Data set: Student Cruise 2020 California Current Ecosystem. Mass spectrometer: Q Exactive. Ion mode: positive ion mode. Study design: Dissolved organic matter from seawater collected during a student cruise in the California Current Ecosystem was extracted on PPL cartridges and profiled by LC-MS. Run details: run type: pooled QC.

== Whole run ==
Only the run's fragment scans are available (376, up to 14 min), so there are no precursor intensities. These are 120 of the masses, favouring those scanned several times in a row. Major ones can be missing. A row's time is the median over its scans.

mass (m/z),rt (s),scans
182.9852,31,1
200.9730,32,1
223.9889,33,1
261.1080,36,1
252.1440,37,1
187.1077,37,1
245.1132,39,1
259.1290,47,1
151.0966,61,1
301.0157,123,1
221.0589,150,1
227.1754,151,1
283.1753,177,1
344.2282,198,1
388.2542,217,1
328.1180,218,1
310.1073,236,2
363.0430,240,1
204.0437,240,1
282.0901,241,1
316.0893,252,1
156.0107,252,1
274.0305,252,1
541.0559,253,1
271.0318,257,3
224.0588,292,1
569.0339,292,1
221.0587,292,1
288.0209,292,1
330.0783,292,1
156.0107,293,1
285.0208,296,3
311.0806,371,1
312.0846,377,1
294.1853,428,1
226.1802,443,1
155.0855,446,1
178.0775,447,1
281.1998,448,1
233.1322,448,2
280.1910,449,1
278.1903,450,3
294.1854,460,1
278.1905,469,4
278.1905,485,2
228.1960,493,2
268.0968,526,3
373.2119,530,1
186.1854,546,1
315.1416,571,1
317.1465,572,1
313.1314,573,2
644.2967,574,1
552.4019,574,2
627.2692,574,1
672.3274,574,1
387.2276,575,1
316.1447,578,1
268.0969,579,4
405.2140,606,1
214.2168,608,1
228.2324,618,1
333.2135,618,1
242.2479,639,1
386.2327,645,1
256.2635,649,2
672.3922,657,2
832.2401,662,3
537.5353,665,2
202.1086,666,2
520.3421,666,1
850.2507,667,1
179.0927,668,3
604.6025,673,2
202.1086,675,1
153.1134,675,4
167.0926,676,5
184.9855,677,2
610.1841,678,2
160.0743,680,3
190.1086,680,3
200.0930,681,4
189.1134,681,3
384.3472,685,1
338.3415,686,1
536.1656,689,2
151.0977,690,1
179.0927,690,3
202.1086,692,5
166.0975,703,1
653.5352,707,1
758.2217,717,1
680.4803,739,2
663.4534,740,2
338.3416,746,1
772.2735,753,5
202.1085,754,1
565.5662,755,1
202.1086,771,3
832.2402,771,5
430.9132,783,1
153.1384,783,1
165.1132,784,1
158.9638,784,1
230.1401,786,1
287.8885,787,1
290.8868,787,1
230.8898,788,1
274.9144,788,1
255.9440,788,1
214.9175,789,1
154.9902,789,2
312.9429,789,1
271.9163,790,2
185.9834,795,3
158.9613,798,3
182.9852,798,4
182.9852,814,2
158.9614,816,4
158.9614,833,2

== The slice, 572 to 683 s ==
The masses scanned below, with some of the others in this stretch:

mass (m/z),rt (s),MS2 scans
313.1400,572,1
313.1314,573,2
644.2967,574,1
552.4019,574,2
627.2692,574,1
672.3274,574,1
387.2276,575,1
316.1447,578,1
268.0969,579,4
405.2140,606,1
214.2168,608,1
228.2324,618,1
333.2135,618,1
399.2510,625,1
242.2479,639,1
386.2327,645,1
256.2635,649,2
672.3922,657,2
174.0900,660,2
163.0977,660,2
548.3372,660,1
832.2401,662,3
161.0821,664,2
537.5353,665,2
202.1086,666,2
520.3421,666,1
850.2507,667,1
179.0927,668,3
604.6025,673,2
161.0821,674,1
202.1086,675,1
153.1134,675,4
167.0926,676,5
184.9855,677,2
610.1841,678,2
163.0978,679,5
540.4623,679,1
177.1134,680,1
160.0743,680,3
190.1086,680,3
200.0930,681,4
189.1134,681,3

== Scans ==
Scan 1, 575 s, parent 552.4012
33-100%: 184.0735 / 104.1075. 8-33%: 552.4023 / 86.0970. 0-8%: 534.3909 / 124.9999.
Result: [M+H]+ of LPC 20:0, C28H58NO7P (rule-based lipid annotation). Branching and the place of the chain on the backbone are not determined.

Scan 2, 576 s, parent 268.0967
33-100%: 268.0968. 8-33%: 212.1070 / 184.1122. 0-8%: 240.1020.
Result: Composition C16H14NO3+; not identified further. (p = 1.00) Likely class: Coumarins and derivatives.

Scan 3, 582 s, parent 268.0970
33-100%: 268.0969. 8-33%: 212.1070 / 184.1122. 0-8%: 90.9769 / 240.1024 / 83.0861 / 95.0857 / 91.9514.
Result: Peaks explained: 240.1024 C15H14NO2+, 212.1070 C14H14NO+, 184.1122 C13H14N+. Composition C16H14NO3+; not identified further. (p = 1.00)

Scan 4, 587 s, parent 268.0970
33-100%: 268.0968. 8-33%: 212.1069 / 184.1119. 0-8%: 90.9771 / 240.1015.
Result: Composition C16H14NO3+; not identified further. (p = 1.00) Likely class: Coumarins and derivatives.

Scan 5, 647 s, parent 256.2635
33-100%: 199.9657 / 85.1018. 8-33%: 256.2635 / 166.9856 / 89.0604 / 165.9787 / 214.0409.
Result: Composition C16H34NO+; not identified further. This scan alone may not settle the call.

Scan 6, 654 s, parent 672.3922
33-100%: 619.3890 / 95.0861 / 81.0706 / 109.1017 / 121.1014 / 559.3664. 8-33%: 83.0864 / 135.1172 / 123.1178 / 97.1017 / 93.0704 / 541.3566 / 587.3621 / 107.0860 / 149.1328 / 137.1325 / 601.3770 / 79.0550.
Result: By mass alone: 135.1172 C10H15+, 121.1014 C9H13+, 109.1017 C8H13+, 95.0861 C7H11+, 81.0706 C6H9+.

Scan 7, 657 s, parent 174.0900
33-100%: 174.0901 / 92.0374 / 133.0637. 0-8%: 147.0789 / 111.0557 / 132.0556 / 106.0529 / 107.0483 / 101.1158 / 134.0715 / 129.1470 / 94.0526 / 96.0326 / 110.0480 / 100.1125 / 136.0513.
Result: Neutral losses: HCN to 147.0789. By mass alone: 134.0715 C7H8N3+, 132.0556 C7H6N3+.

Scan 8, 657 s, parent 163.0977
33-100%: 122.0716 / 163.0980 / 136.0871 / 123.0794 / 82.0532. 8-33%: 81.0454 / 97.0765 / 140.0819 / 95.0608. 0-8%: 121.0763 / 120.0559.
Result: Assigned ions: 136.0871 C7H10N3+, 122.0716 C6H8N3+, 81.0454 C4H5N2+. Composition C8H11N4+; not identified further. (p = 1.00)

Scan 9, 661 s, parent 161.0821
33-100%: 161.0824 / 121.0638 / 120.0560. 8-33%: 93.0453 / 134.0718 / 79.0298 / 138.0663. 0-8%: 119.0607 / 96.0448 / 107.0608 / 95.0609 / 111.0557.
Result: Assigned ions: 134.0718 C7H8N3+, 120.0560 C6H6N3+, 119.0607 C7H7N2+, 107.0608 C6H7N2+, 93.0453 C5H5N2+, 79.0298 C4H3N2+. Composition C8H9N4+; not identified further. (p = 1.00)

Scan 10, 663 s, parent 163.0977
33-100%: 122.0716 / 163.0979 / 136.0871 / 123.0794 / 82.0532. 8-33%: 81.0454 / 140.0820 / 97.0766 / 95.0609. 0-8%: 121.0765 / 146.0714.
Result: Assigned product ions: 136.0871 C7H10N3+, 122.0716 C6H8N3+, 81.0454 C4H5N2+. Composition C8H11N4+; not identified further. (p = 1.00)

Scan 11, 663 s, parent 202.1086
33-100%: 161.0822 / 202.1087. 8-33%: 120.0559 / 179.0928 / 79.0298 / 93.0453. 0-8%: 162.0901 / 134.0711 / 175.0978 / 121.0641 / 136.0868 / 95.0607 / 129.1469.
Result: Composition C10H12N5+; not identified further. (p = 0.99)

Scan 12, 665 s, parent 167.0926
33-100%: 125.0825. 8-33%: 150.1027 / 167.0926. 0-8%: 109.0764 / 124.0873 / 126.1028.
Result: Fragments: 125.0825 C5H9N4+, 109.0764 C6H9N2+. C7H11N4O+; most likely C7H10N4O as [M+H]+. No structure assigned. (p = 0.94). Likely class: Organonitrogen compounds.
Chance of each structure for C7H10N4O [M+H]+: CC(=O)Nc1nc(C)nc(C)n1 (in silico) 6%; CC(=O)Nc1nnc(C)c(C)n1 (in silico) 5%; N-[6-(methylamino)pyrimidin-4-yl]acetamide, CNc1cc(NC(C)=O)ncn1 4%; none of these 85%

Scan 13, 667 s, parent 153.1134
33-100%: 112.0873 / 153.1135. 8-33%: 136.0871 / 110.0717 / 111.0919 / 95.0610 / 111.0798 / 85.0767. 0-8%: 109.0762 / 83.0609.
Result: Fragment formulas: 136.0871 C7H10N3+, 112.0873 C5H10N3+, 110.0717 C5H8N3+. Composition C7H13N4+; not identified further. (p = 1.00)

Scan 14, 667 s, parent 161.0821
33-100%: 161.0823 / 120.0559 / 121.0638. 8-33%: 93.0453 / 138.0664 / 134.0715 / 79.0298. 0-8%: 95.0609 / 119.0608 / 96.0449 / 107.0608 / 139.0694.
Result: Composition C8H9N4+; not identified further. (p = 1.00)

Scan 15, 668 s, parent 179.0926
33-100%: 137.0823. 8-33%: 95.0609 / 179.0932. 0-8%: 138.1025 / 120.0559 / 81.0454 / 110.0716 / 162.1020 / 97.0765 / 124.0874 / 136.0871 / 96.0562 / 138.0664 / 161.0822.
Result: Fragment formulas: 137.0823 C6H9N4+, 120.0559 C6H6N3+, 110.0716 C5H8N3+, 97.0765 C5H9N2+, 95.0609 C5H7N2+, 81.0454 C4H5N2+. Composition C8H11N4O+; not identified further. (p = 1.00)

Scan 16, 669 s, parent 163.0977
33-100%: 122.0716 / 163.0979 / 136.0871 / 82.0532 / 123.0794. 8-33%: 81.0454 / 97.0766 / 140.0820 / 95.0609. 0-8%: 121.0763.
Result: Composition C8H11N4+; not identified further. (p = 1.00)

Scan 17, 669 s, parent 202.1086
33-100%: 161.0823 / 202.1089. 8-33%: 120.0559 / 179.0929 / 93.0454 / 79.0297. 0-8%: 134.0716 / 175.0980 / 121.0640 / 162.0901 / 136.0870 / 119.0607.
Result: Assigned product ions: 161.0823 C8H9N4+, 120.0559 C6H6N3+, 93.0454 C5H5N2+. Composition C10H12N5+; not identified further. (p = 0.99)

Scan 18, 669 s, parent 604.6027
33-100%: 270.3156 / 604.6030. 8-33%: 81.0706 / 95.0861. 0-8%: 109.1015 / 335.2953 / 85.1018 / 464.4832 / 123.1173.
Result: Assigned ions: 335.2953 C22H39O2+, 270.3156 C18H40N+, 109.1015 C8H13+, 95.0861 C7H11+, 85.1018 C6H13+, 81.0706 C6H9+. Formula only (level 4): ion C40H78NO2+; adduct uncertain.

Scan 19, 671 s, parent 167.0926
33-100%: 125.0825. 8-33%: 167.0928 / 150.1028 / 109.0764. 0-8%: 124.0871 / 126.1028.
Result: C7H11N4O+; most likely C7H10N4O as [M+H]+. No structure assigned. (p = 0.94). Likely class: Organonitrogen compounds.
Chance of each structure for C7H10N4O [M+H]+: CC(=O)Nc1nc(C)nc(C)n1 (in silico) 6%; CC(=O)Nc1nnc(C)c(C)n1 (in silico) 5%; N-[6-(methylamino)pyrimidin-4-yl]acetamide, CNc1cc(NC(C)=O)ncn1 4%; none of these 85%

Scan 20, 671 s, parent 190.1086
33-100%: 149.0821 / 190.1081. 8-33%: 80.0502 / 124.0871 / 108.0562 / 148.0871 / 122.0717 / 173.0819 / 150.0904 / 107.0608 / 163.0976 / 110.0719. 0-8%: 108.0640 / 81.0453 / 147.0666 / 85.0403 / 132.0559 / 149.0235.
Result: Composition C9H12N5+; not identified further. (p = 0.99)

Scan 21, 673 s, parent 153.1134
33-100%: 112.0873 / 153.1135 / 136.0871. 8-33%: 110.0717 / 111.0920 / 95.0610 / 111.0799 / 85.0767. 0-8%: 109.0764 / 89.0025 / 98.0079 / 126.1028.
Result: Composition C7H13N4+; not identified further. (p = 1.00)

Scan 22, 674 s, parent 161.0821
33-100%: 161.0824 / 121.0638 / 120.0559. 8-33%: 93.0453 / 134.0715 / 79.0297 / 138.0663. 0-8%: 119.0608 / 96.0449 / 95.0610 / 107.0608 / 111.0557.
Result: Peaks explained: 134.0715 C7H8N3+, 120.0559 C6H6N3+, 93.0453 C5H5N2+, 79.0297 C4H3N2+. Composition C8H9N4+; not identified further. (p = 1.00)

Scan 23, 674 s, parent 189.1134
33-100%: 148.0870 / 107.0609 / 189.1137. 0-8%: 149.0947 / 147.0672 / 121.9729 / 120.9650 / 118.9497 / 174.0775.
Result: Composition C10H13N4+; not identified further. (p = 0.99)

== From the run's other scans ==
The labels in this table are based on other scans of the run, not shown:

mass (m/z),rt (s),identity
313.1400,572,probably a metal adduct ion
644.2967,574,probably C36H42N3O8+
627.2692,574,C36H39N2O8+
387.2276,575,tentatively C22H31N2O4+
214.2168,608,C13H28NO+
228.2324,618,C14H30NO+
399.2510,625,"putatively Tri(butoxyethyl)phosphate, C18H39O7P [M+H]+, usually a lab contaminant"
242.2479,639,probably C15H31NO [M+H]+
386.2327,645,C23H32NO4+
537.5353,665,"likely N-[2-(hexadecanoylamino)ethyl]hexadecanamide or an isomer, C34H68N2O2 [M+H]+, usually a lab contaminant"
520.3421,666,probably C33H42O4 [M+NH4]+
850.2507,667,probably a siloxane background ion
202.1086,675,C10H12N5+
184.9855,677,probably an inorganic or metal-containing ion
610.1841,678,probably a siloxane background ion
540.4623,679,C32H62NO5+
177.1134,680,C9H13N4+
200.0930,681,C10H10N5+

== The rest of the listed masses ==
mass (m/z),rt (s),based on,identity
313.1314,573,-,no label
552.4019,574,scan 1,"LPC 20:0, C28H58NO7P [M+H]+"
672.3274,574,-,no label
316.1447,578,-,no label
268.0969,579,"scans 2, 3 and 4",C16H14NO3+
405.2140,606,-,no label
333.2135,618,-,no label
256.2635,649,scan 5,probably C16H34NO+
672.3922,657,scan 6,no label
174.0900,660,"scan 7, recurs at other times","no label (perhaps background, or a peak's tail)"
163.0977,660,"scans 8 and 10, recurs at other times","C8H11N4+ (perhaps background, or a peak's tail)"
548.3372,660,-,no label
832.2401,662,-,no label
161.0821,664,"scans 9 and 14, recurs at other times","C8H9N4+ (perhaps background, or a peak's tail)"
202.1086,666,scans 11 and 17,C10H12N5+
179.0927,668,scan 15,C8H11N4O+
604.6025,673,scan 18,C40H78NO2+
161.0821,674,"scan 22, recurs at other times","C8H9N4+ (perhaps background, or a peak's tail)"
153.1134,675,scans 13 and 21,C7H13N4+
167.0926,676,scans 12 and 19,probably C7H10N4O [M+H]+
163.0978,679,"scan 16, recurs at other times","C8H11N4+ (perhaps background, or a peak's tail)"
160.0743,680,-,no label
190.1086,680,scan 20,C9H12N5+
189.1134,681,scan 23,C10H13N4+